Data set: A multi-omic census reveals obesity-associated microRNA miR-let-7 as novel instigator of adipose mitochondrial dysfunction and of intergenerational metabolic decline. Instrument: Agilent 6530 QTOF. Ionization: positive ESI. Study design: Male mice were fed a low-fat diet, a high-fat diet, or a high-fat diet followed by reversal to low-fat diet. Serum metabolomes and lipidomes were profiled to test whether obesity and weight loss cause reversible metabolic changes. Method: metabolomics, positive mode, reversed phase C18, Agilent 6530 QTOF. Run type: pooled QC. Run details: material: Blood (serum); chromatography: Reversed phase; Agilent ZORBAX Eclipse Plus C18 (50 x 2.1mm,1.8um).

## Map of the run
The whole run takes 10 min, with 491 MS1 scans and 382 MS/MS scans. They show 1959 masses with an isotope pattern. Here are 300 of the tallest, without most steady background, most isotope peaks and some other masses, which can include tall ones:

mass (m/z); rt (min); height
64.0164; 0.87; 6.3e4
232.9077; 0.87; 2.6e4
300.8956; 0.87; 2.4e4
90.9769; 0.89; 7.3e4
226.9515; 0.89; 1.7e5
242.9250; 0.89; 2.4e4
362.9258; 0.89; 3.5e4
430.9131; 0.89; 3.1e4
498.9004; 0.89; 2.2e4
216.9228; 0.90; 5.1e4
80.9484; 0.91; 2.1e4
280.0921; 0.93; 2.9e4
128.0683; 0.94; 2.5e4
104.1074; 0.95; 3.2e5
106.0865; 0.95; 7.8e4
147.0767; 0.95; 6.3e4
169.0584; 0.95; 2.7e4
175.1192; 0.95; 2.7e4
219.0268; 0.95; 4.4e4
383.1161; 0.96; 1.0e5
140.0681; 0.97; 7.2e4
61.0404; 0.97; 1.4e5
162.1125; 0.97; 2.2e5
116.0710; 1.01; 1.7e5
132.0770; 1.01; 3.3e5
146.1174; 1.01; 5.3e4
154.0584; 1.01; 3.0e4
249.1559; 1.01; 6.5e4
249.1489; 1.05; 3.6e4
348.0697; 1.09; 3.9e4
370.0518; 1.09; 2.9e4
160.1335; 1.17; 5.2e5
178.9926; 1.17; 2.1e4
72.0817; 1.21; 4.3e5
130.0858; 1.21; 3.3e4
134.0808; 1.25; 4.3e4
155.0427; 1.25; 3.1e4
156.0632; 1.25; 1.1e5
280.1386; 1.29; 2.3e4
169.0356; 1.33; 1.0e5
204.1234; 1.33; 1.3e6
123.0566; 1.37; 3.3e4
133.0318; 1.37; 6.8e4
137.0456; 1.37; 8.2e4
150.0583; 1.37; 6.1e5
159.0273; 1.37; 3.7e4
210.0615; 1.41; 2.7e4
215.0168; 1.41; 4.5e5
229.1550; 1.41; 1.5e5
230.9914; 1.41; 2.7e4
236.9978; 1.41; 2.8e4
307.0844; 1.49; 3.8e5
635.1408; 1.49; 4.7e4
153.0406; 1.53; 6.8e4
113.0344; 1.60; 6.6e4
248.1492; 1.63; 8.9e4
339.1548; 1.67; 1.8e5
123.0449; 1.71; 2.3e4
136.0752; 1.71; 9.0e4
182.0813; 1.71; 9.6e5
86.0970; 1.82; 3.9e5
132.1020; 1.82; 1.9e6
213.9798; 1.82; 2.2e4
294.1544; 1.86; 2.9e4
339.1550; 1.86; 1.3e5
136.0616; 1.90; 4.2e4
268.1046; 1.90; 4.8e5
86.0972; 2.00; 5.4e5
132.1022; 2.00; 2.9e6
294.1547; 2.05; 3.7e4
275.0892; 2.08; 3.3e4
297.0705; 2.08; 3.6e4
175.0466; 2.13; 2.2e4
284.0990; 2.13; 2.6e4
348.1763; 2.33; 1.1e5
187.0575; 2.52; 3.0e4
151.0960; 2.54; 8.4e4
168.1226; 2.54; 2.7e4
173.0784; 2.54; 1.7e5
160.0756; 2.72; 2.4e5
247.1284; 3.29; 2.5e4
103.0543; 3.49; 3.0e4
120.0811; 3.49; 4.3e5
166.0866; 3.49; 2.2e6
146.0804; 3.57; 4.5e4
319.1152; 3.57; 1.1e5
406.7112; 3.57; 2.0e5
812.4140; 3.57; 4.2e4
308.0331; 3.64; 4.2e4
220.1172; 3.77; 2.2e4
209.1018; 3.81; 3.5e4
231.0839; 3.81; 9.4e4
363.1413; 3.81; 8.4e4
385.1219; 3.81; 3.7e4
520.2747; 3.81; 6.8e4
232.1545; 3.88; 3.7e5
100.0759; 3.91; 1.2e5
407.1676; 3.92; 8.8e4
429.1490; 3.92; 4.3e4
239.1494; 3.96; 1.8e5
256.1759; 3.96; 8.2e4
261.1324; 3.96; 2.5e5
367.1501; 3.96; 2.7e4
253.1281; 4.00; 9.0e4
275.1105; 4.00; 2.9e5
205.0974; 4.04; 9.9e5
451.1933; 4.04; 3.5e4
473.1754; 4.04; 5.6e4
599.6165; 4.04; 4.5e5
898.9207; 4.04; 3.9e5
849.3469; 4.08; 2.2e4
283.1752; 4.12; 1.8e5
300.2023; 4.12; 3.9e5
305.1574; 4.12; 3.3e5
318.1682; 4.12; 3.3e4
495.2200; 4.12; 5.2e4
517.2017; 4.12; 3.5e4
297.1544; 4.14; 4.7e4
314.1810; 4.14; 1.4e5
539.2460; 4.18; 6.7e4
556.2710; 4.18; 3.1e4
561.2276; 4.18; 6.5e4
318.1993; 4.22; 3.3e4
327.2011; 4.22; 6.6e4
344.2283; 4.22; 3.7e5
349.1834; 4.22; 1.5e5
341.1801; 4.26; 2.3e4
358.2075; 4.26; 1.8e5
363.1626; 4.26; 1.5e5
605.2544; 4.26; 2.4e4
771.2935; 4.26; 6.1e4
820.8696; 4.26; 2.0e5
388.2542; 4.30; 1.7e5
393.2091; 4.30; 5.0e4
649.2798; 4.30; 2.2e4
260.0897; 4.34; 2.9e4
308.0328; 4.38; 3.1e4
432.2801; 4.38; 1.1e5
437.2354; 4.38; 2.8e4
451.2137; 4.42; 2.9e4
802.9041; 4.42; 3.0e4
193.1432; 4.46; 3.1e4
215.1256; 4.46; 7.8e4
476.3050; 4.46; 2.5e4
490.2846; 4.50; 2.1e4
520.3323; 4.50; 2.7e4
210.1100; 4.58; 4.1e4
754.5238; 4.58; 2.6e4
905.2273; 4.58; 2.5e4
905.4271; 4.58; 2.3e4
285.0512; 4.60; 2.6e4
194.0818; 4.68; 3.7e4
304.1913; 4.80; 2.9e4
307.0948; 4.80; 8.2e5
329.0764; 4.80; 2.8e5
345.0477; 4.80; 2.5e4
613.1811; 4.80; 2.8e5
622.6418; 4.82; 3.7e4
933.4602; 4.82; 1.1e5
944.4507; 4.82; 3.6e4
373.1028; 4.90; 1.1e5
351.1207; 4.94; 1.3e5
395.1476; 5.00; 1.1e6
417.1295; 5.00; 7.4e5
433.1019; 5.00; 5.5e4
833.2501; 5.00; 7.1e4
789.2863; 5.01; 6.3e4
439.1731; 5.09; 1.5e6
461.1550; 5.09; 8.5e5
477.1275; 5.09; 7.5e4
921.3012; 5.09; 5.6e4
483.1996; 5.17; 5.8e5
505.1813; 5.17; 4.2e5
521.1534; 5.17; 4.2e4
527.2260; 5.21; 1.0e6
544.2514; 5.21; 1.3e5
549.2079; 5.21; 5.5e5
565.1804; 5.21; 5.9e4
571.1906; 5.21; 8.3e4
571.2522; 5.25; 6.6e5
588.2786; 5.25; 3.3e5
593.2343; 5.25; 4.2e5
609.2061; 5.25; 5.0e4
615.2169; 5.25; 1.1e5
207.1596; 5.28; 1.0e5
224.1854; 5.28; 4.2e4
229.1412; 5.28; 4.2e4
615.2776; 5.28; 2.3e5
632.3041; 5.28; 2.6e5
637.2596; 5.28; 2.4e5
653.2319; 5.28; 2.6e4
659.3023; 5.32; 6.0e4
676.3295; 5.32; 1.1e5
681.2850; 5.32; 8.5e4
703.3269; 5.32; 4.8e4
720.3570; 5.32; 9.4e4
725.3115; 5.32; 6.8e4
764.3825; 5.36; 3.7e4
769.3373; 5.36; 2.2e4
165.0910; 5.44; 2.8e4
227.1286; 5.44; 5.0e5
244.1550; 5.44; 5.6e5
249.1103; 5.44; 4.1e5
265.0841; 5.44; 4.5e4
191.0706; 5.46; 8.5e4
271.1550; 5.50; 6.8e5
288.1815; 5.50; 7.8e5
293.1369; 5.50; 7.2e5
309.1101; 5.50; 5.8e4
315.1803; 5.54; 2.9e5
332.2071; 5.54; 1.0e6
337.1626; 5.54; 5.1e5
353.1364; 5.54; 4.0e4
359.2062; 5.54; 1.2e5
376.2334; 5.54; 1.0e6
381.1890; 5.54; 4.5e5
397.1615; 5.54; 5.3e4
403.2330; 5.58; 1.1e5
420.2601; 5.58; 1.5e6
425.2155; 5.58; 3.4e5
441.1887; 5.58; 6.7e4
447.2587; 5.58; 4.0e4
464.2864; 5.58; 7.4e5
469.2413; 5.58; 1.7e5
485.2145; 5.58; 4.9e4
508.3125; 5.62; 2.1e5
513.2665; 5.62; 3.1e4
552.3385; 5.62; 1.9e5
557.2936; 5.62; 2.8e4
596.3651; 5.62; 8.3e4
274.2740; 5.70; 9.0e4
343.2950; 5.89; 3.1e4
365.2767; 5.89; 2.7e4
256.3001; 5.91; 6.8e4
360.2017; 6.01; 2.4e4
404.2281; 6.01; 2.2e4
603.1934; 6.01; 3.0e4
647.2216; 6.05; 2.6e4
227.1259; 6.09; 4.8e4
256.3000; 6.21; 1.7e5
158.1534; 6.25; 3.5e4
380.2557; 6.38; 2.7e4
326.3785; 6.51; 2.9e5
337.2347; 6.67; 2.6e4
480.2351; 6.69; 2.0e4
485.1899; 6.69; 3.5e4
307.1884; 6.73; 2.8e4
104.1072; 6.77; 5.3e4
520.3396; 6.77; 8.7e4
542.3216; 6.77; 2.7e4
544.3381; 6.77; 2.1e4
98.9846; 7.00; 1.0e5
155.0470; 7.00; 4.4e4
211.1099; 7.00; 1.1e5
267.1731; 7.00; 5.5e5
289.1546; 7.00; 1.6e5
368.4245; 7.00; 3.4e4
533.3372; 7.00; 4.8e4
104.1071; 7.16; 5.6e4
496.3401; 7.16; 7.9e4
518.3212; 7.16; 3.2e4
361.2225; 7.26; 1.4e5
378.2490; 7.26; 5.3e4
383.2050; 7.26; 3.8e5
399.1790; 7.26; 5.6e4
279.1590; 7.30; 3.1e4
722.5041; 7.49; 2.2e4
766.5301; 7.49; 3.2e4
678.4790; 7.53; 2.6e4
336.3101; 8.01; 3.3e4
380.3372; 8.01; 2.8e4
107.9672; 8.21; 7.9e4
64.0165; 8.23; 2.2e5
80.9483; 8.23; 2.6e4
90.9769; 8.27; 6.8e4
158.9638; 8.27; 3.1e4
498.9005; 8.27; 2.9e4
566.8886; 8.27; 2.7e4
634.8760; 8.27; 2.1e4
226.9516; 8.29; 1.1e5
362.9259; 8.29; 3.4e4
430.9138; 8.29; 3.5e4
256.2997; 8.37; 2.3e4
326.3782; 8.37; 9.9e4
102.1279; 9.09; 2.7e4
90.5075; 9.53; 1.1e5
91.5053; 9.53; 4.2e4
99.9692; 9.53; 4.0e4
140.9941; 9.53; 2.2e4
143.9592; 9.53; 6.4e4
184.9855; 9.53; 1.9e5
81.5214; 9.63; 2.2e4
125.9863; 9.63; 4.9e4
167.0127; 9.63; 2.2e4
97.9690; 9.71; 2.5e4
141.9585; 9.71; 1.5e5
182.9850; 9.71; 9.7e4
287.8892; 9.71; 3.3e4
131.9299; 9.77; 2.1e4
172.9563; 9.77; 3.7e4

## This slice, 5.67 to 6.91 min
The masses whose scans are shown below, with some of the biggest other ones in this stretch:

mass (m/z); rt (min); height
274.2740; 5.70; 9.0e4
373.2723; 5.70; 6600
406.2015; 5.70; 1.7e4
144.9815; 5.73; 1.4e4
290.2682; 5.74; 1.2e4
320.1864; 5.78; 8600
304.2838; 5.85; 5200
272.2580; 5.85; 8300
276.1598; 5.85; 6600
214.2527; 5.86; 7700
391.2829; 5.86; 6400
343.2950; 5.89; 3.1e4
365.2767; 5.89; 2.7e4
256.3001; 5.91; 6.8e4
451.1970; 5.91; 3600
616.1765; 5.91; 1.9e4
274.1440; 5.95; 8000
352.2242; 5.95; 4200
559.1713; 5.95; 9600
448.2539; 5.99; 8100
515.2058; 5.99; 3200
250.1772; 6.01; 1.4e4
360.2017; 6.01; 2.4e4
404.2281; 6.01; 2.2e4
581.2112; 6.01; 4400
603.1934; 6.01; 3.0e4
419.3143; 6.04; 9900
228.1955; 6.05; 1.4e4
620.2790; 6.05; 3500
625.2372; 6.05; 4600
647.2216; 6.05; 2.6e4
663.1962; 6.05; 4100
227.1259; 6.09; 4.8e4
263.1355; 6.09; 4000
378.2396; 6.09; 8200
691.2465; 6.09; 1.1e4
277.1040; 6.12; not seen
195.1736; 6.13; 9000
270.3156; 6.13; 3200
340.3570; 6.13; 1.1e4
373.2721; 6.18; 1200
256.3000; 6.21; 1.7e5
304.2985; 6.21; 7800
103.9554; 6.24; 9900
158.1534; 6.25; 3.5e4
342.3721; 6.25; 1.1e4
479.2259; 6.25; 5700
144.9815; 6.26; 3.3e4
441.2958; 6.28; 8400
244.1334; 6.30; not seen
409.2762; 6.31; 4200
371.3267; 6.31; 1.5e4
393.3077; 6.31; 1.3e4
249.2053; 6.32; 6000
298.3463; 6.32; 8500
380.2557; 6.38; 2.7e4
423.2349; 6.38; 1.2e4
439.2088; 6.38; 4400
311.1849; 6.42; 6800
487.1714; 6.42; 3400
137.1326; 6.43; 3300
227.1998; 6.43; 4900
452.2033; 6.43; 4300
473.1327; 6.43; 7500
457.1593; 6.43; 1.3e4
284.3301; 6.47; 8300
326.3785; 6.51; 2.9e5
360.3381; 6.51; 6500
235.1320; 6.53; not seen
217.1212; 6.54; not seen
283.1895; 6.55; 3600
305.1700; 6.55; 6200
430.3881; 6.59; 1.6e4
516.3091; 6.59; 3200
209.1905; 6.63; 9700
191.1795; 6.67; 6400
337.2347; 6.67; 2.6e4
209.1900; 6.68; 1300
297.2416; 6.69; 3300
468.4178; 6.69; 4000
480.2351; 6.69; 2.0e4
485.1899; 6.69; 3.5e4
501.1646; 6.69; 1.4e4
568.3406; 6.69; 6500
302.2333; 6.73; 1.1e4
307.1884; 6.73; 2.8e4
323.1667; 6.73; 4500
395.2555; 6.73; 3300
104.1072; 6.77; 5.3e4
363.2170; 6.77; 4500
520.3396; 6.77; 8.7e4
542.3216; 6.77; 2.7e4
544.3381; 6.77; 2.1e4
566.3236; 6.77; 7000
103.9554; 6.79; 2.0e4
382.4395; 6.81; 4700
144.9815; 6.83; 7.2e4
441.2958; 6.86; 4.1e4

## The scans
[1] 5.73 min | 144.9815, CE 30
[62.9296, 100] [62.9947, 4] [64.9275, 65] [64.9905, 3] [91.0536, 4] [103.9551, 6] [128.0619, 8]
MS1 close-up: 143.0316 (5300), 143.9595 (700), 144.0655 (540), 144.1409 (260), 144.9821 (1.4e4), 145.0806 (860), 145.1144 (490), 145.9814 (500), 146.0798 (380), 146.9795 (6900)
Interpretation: Likely inorganic or metal-containing ion. (p = 0.80)

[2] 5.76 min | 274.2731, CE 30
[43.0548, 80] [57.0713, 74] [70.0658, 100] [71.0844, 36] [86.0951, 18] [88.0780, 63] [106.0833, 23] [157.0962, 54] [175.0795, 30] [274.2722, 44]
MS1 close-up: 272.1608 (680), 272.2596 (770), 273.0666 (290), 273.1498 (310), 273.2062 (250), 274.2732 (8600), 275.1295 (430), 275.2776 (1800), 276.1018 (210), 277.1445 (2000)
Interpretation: The ion is C16H36NO2+. This scan alone may not settle the call.

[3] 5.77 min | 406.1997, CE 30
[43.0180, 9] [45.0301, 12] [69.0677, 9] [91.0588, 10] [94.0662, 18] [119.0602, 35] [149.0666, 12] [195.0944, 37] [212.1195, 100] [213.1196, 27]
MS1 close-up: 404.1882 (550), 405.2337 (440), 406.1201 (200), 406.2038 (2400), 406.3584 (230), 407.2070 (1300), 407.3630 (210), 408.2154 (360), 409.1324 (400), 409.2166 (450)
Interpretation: Best ion formula, uncertain: C26H24N5+. This scan alone may not settle the call. (p = 0.75).
Peak assignments:
  94.0662 = C6H8N+
  119.0602 = C7H7N2+
  212.1195 = C13H14N3+

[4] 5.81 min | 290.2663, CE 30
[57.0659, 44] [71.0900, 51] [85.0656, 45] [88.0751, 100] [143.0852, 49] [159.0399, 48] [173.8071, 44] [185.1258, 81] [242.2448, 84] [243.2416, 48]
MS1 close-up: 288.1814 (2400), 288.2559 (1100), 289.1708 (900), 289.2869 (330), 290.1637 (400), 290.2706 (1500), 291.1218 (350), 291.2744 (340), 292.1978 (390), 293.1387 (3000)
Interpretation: Low-mass fragments fit 88.0751 C4H10NO+, 85.0656 C5H9O+.

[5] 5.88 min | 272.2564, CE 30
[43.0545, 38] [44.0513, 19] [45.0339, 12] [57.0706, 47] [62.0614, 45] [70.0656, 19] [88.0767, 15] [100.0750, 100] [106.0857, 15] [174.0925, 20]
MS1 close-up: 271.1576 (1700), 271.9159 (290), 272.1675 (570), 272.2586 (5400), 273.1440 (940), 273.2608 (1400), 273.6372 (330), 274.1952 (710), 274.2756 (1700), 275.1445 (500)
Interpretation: [M+H]+ of NAE 14:0, C16H33NO2 (rule-based lipid annotation). Branching and the place of the chain on the backbone are not determined.
Peak assignments:
  43.0545 = C3H7+
  45.0339 = C2H5O+
  57.0706 = C4H9+
  70.0656 = C4H8N+
  88.0767 = C4H10NO+
  100.0750 = C5H10NO+
  106.0857 = C4H12NO2+

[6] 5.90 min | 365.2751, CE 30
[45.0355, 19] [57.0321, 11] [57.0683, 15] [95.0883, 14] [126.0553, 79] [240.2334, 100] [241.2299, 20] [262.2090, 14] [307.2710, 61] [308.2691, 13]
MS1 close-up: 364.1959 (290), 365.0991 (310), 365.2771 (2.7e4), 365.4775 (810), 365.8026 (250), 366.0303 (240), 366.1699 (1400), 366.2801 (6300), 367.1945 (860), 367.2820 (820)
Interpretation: Likely Lauramidopropyl betaine, CCCCCCCCCCCC(=O)NCCC[N+](C)(C)CC(=O)[O-] or a close isomer (C19H38N2O3, [M+Na]+). (p = 0.80). Likely class: Carboxylic acids and derivatives. This scan alone may not settle the call.
Peak assignments:
  126.0553 = C6H8NO2+
  240.2334 = C15H30NO+
  307.2710 = C17H36N2NaO+ (loss of C2H2O2)

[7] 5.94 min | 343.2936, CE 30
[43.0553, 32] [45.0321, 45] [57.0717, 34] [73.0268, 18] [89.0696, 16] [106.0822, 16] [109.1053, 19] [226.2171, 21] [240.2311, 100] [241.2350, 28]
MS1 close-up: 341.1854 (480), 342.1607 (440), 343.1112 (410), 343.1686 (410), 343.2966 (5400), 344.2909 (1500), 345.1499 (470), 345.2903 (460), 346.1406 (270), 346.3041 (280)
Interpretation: Appears at about the same time as scan 6, and the two masses fit one molecule, C19H38N2O3, as [M+Na]+ there and [M+H]+ here. That would make the ion C19H39N2O3+.

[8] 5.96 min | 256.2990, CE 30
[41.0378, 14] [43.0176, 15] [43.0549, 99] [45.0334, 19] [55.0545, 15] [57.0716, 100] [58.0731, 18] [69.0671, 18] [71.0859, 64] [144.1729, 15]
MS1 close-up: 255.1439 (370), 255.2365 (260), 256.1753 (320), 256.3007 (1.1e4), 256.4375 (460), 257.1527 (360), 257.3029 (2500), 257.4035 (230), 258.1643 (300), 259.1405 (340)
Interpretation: The ion is C17H38N+. (p = 0.93). Likely class: Organonitrogen compounds.
Peak assignments:
  41.0378 = C3H5+
  43.0549 = C3H7+
  55.0545 = C4H7+
  71.0859 = C5H11+

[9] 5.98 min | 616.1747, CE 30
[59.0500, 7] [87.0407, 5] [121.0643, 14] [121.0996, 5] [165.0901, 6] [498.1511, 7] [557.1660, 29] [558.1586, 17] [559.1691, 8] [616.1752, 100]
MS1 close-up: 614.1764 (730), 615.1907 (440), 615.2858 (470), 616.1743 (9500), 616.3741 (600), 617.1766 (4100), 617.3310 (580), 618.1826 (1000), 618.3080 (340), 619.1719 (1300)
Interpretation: Low-mass fragments fit 59.0500 C3H7O+.

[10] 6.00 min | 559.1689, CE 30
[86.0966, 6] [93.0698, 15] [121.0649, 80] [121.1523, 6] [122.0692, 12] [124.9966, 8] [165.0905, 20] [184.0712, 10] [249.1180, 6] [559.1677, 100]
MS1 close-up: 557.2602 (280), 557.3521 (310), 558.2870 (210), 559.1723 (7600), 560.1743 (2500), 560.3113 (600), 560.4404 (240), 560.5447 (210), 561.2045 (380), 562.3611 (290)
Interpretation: Low-mass fragments fit 93.0698 C7H9+, 86.0966 C5H12N+.

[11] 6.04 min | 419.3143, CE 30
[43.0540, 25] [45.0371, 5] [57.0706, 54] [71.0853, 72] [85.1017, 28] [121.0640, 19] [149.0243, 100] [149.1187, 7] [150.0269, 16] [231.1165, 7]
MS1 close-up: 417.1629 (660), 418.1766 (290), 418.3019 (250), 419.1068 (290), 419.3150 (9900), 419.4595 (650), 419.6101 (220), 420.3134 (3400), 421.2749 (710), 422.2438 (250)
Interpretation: [M+H]+ of C26H42O4; a weak lead is Diisononyl phthalate, CC(C)CCCCCCOC(=O)c1ccccc1C(=O)OCCCCCCC(C)C or something close to it. (p = 0.57). Likely class: Benzene and substituted derivatives.
Peak assignments:
  43.0540 = C3H7+
  57.0706 = C4H9+
  71.0853 = C5H11+
  85.1017 = C6H13+
  121.0640 = C8H9O+
  149.0243 = C8H5O3+

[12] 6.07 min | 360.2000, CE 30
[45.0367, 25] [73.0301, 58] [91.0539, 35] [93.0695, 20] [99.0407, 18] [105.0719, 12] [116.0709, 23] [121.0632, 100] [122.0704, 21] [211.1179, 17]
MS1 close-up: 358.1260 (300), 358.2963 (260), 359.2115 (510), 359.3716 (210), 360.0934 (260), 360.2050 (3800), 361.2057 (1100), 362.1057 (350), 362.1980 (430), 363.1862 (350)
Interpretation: Best ion formula, uncertain: C17H30NO7+. Much of the strong signal is not assigned to this ion.

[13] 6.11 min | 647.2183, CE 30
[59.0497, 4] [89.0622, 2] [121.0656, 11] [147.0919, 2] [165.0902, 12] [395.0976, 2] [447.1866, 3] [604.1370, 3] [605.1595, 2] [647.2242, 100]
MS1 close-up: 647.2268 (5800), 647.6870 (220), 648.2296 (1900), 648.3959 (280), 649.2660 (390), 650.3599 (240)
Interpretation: Low-mass fragments fit 147.0919 C9H11N2+, 121.0656 C8H9O+, 59.0497 C3H7O+.

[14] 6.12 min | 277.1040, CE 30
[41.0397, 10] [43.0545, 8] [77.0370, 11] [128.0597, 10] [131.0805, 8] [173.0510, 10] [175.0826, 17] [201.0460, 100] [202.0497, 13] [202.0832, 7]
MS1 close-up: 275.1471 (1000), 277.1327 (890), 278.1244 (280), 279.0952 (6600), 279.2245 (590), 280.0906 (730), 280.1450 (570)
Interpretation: Low-mass fragments fit 43.0545 C3H7+.

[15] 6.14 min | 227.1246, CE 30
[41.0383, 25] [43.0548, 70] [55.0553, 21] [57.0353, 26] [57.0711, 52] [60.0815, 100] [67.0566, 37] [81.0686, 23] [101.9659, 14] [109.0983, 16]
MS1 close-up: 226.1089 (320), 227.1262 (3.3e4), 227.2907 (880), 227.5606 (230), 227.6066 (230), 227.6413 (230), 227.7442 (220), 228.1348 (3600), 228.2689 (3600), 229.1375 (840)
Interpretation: Best ion formula, uncertain: C10H20NaO4+. Another ion of the same compound would help confirm this.

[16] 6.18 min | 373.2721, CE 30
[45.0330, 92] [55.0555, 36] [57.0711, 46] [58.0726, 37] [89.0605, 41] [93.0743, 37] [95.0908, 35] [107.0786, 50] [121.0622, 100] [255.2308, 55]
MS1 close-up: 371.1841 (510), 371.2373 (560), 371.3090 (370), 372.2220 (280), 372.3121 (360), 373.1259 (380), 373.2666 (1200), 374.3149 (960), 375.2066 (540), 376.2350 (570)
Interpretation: Best ion formula, uncertain: C24H37O3+. Much of the strong signal is not assigned to this ion.

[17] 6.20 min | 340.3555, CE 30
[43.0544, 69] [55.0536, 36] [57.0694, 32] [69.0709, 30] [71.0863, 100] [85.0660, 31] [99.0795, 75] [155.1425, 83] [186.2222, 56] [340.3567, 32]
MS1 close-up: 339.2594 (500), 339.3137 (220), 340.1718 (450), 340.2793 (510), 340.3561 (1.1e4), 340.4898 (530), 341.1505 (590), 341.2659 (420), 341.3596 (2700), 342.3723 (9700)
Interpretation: Low-mass fragments fit 71.0863 C5H11+, 57.0694 C4H9+, 55.0536 C4H7+, 43.0544 C3H7+.

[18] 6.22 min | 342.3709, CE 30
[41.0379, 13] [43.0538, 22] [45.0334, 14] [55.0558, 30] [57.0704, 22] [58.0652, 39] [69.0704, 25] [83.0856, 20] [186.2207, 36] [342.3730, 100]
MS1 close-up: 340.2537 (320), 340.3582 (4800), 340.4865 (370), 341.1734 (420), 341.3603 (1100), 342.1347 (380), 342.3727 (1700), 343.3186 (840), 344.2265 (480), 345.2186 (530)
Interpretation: Low-mass fragments fit 83.0856 C6H11+, 69.0704 C5H9+, 58.0652 C3H8N+, 57.0704 C4H9+, 45.0334 C2H5O+, 43.0538 C3H7+, 41.0379 C3H5+.

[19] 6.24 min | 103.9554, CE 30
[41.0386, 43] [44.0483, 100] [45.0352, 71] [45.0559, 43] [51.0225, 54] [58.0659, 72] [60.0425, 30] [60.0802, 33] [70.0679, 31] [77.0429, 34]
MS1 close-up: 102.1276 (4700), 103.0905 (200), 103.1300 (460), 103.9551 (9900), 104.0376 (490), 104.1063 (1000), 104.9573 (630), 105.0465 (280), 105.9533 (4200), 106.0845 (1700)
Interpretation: Unassigned.

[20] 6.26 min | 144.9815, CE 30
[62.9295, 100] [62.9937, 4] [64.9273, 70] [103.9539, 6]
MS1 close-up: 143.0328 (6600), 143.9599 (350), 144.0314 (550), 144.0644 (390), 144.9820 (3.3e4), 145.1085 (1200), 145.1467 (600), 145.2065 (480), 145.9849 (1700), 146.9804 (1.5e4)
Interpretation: Likely inorganic or metal-containing ion. (p = 0.80)

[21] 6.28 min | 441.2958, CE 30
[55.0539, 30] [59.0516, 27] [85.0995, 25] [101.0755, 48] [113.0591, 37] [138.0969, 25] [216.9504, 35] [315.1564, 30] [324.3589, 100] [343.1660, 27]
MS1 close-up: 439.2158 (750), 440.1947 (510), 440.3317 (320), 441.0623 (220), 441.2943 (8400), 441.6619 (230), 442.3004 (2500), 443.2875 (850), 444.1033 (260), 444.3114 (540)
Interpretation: Best ion formula, uncertain: C26H42NaO4+. Another ion of the same compound would help confirm this. Much of the strong signal is not assigned to this ion.

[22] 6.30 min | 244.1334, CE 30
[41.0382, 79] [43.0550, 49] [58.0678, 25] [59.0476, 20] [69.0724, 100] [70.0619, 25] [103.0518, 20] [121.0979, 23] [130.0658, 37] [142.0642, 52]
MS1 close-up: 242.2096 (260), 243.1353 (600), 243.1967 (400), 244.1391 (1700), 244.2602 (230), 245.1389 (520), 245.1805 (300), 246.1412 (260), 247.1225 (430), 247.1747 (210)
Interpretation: Low-mass fragments fit 130.0658 C9H8N+, 43.0550 C3H7+, 41.0382 C3H5+. Commonly read as 130.0658 (indole methylene), though other structures fit.

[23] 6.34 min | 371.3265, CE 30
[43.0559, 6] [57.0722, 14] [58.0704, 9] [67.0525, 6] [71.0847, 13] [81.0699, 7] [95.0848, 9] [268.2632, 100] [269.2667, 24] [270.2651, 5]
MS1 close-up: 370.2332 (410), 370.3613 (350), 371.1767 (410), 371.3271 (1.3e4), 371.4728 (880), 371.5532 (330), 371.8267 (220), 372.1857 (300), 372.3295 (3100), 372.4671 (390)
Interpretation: Low-mass fragments fit 95.0848 C7H11+, 81.0699 C6H9+, 71.0847 C5H11+. Candidate ion formulas, none certain: C21H43N2O3+ 0.44. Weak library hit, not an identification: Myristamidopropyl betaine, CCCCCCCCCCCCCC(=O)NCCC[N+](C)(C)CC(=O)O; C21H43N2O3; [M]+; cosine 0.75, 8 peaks.

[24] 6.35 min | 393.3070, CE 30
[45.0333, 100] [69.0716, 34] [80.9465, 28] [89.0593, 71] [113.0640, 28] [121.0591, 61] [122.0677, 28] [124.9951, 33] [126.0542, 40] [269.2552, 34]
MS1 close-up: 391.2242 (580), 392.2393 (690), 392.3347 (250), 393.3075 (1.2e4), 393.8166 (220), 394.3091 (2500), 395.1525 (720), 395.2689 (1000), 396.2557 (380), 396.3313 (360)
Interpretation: Low-mass fragments fit 89.0593 C4H9O2+, 45.0333 C2H5O+. Commonly read as 89.0593 (polyethylene glycol unit), though other structures fit.

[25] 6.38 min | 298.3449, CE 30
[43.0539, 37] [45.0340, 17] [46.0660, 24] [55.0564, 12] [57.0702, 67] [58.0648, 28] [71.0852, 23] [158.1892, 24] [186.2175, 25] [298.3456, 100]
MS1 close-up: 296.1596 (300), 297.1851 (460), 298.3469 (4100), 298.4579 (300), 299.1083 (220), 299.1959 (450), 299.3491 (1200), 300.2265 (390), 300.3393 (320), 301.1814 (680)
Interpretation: Best ion formula, uncertain: C20H44N+.

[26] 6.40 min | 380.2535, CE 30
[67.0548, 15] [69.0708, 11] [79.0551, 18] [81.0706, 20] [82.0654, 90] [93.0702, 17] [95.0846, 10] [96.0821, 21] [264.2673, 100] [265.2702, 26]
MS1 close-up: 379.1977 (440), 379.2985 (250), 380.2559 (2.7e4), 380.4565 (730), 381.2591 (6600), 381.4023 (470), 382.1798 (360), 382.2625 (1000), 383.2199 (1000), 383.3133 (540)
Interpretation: Likely the lipid SPBP 18:1;O2 (C18H38NO5P, [M+H]+). (p = 0.81).
Peak assignments:
  67.0548 = C5H7+
  69.0708 = C5H9+
  79.0551 = C6H7+
  81.0706 = C6H9+
  82.0654 = C5H8N+
  93.0702 = C7H9+

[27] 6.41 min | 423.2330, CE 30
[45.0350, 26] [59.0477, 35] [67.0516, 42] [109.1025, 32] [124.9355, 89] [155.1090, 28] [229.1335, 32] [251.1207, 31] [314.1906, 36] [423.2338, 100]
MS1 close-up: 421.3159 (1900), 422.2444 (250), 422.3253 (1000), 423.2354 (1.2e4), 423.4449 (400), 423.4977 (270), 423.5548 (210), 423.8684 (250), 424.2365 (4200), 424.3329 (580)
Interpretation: Not annotated.

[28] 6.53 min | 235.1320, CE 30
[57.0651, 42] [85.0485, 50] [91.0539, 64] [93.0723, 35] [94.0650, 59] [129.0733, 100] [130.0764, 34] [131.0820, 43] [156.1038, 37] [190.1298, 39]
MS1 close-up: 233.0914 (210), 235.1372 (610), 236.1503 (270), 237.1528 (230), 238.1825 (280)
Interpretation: Best ion formula, uncertain: C14H19O3+. Much of the strong signal is not assigned to this ion.

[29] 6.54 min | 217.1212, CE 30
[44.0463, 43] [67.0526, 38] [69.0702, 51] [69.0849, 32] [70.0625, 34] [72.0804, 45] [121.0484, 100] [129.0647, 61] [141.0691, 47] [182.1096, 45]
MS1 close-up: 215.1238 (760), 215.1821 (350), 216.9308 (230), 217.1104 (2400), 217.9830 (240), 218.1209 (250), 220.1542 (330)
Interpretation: Low-mass fragments fit 72.0804 C4H10N+, 69.0702 C5H9+.

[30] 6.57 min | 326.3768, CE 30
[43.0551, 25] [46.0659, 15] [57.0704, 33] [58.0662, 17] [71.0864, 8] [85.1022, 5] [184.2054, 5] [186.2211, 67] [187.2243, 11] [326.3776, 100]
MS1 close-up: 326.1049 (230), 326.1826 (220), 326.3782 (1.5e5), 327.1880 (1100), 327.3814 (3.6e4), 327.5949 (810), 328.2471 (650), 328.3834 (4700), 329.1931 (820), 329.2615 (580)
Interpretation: Likely Didecyl-dimethylammonium, CCCCCCCCCC[N+](C)(C)CCCCCCCCCC or a close isomer (C22H48N, [M]+). (p = 0.80). Likely class: Organonitrogen compounds.
Peak assignments:
  43.0551 = C3H7+
  46.0659 = C2H8N+
  57.0704 = C4H9+
  58.0662 = C3H8N+
  71.0864 = C5H11+
  85.1022 = C6H13+
  184.2054 = C12H26N+
  186.2211 = C12H28N+
  326.3776 = precursor
Possible structures for C22H48N [M]+ (probability):
  Didecyl-dimethylammonium, CCCCCCCCCC[N+](C)(C)CCCCCCCCCC 0.47
  none of these 0.53

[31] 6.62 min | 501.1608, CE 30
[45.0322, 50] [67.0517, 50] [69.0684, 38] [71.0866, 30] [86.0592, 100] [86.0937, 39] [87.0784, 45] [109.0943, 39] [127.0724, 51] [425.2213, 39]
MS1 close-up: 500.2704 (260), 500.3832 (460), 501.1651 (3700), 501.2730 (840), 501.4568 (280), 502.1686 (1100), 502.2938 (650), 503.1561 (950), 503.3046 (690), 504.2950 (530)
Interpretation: Not annotated.

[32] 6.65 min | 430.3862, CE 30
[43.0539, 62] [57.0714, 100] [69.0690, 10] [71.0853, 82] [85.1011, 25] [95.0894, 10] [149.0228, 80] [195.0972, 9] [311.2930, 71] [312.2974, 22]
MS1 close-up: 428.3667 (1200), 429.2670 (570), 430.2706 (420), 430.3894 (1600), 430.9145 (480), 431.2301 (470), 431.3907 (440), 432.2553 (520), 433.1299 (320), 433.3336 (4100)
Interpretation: Low-mass fragments fit 85.1011 C6H13+, 71.0853 C5H11+, 43.0539 C3H7+.

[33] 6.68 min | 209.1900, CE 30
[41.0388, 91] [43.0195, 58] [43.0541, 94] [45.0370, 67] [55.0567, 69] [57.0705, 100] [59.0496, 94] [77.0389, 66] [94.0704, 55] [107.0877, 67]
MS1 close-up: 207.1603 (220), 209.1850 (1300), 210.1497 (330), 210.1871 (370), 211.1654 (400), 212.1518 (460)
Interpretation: Best ion formula, uncertain: C14H25O+. Much of the strong signal is not assigned to this ion.

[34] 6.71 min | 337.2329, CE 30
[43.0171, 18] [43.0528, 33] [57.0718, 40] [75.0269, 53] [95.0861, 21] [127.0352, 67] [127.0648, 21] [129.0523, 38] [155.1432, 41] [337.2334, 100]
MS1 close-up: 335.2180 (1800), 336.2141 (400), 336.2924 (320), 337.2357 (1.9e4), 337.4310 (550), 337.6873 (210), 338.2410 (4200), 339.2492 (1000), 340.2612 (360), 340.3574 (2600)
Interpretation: Low-mass fragments fit 95.0861 C7H11+, 43.0171 C2H3O+.

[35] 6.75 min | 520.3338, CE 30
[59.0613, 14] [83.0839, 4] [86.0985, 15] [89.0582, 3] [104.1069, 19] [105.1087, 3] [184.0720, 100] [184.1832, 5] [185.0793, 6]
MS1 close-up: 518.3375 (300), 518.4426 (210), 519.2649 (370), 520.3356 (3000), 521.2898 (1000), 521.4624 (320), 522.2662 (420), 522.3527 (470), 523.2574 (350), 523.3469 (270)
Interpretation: Low-mass fragments fit 104.1069 C5H14NO+, 59.0613 C2H7N2+. Commonly read as 104.1069 (choline), though other structures fit.

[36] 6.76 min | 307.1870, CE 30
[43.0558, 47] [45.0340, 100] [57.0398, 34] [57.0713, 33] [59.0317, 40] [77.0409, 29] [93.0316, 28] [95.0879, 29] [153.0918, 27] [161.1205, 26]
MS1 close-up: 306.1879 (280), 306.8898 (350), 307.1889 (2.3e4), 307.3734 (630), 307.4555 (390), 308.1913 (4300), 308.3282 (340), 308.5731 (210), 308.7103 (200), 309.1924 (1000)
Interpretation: Best ion formula, uncertain: C16H28NaO4+. Another ion of the same compound would help confirm this. Much of the strong signal is not assigned to this ion.

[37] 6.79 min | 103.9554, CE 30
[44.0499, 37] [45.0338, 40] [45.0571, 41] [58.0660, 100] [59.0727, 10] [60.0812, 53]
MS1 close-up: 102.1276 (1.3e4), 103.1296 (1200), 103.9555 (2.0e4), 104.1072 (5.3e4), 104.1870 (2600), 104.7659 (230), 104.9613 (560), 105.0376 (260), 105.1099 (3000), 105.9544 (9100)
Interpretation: Not annotated. The spectrum may be mixed.

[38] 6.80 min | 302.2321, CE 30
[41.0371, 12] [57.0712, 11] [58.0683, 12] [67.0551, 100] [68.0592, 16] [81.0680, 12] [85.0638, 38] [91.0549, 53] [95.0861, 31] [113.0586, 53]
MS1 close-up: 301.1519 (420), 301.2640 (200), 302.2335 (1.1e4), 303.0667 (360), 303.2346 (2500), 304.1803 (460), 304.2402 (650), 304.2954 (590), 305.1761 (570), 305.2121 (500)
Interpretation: Best ion formula, uncertain: C16H32NO4+. This scan alone may not settle the call. (p = 0.76).
Peak assignments:
  67.0551 = C5H7+
  91.0549 = C7H7+
  95.0861 = C7H11+

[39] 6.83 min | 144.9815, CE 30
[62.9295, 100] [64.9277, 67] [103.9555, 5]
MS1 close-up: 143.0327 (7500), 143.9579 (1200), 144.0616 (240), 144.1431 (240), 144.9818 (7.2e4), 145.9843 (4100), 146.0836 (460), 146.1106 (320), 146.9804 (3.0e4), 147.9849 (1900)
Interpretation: Likely inorganic or metal-containing ion. (p = 0.80)

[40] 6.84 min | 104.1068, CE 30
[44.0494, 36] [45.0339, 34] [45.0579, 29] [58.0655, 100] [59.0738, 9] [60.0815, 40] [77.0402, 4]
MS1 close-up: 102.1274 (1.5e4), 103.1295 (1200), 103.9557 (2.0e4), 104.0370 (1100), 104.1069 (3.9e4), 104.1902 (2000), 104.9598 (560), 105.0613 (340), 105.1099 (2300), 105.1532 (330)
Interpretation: Putatively Choline (C5H14NO, [M]+): C[N+](C)(C)CCO. Class: Organic nitrogen compounds / Organonitrogen compounds.
Peak assignments:
  44.0494 = C2H6N+ (loss of C3H8O)
  45.0339 = C2H5O+ (loss of C3H9N)
  58.0655 = C3H8N+ dimethyliminium
  60.0815 = C3H10N+ protonated trimethylamine

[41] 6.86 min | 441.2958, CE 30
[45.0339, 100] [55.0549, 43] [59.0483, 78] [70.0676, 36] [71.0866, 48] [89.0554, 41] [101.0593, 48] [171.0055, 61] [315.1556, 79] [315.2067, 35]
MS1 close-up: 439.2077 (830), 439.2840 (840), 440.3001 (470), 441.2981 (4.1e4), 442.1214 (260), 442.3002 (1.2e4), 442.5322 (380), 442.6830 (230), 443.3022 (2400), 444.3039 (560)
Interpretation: Low-mass fragments fit 59.0483 C3H7O+, 55.0549 C4H7+, 45.0339 C2H5O+.

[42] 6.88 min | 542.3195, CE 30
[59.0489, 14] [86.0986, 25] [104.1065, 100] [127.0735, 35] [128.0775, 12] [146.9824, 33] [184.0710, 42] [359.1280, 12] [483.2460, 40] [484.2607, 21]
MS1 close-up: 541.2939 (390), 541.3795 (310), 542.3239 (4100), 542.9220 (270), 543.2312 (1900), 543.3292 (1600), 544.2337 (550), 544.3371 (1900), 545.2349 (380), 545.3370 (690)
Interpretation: Tentatively the lipid LPC 18:2 (C26H50NO7P, [M+Na]+). (p = 0.58).
Peak assignments:
  59.0489 = C3H7O+
  104.1065 = C5H14NO+
  127.0735 = C5H12NaO2+
  146.9824 = C2H5NaO4P+

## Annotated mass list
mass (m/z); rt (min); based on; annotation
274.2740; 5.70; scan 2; probably C16H36NO2+
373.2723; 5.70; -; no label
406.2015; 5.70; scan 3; tentatively C26H24N5+
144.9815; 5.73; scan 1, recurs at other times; probably an inorganic or metal-containing ion (perhaps background, or a peak's tail)
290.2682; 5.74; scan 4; no label
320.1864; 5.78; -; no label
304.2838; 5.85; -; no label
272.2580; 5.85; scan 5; NAE 14:0, C16H33NO2 [M+H]+
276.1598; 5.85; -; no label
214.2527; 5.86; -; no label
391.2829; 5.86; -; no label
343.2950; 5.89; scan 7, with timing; probably [M+H]+ of the molecule that gives 365.2767 (likely Lauramidopropyl betaine or an isomer), usually a lab contaminant
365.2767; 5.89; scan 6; likely Lauramidopropyl betaine or an isomer, C19H38N2O3 [M+Na]+, usually a lab contaminant
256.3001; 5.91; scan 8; C17H38N+
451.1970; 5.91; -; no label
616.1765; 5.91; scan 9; no label
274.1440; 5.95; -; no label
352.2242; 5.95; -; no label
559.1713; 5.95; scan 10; no label
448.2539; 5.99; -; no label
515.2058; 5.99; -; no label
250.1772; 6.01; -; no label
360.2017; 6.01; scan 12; tentatively C17H30NO7+ (the spectrum may be mixed)
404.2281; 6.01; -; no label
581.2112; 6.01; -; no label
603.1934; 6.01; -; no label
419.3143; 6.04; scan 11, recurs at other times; tentatively Diisononyl phthalate or an isomer, C26H42O4 [M+H]+, usually a lab contaminant (perhaps background, or a peak's tail)
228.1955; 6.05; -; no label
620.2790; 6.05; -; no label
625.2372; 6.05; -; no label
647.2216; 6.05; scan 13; no label
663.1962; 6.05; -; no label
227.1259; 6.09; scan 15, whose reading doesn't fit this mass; no label
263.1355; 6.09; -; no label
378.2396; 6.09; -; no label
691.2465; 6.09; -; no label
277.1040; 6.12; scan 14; no label
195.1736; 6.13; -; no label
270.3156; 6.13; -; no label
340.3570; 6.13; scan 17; no label
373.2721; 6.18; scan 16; tentatively C24H37O3+ (the spectrum may be mixed)
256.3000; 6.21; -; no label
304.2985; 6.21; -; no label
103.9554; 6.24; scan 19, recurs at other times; no label (perhaps background, or a peak's tail)
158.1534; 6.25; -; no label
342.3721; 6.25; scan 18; no label
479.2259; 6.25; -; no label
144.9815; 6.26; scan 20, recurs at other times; probably an inorganic or metal-containing ion (perhaps background, or a peak's tail)
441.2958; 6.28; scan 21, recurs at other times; tentatively C26H42NaO4+ (the spectrum may be mixed) (perhaps background, or a peak's tail)
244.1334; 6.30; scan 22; no label
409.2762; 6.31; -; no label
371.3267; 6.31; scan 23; no label
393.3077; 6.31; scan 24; no label
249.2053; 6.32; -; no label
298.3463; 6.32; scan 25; tentatively C20H44N+
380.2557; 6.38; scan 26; likely SPBP 18:1;O2, C18H38NO5P [M+H]+
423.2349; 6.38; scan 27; no label
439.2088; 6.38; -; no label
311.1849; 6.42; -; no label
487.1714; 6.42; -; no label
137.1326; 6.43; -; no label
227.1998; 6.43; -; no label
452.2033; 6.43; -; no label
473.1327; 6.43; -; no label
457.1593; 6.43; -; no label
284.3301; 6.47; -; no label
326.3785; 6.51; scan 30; likely Didecyl-dimethylammonium or an isomer, C22H48N [M]+, usually a lab contaminant
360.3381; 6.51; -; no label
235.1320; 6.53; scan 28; tentatively C14H19O3+ (the spectrum may be mixed) (not in the survey scan, so doubtful)
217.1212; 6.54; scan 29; no label
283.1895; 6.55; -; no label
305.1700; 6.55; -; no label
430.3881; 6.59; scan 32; no label
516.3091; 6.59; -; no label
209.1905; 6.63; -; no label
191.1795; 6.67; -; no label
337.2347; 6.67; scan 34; no label
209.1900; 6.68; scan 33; tentatively C14H25O+ (the spectrum may be mixed)
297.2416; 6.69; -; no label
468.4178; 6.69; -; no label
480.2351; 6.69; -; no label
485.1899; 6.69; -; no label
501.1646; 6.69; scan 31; no label
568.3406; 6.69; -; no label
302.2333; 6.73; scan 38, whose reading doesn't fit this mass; no label
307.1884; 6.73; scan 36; tentatively C16H28NaO4+ (the spectrum may be mixed)
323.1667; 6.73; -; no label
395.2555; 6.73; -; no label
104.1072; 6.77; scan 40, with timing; putatively Choline, C5H14NO [M]+, though it may just be an in-source fragment of the molecule that gives 542.3216 (tentatively LPC 18:2)
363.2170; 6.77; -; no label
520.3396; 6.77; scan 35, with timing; probably [M+H]+ of the molecule that gives 542.3216 (tentatively LPC 18:2)
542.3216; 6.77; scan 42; tentatively LPC 18:2, C26H50NO7P [M+Na]+
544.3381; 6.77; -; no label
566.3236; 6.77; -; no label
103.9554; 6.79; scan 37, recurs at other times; no label (perhaps background, or a peak's tail)
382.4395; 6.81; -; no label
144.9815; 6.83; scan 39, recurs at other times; probably an inorganic or metal-containing ion (perhaps background, or a peak's tail)
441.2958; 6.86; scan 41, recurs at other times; no label (perhaps background, or a peak's tail)

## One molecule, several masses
- At 5.89 min, 2 masses probably come from one molecule, likely Lauramidopropyl betaine or an isomer (C19H38N2O3), usually a lab contaminant: 365.2767 [M+Na]+ and 343.2950 [M+H]+.
- At 6.77 min, 2 masses probably come from one molecule, tentatively LPC 18:2 (C26H50NO7P): 542.3216 [M+Na]+ and 520.3396 [M+H]+.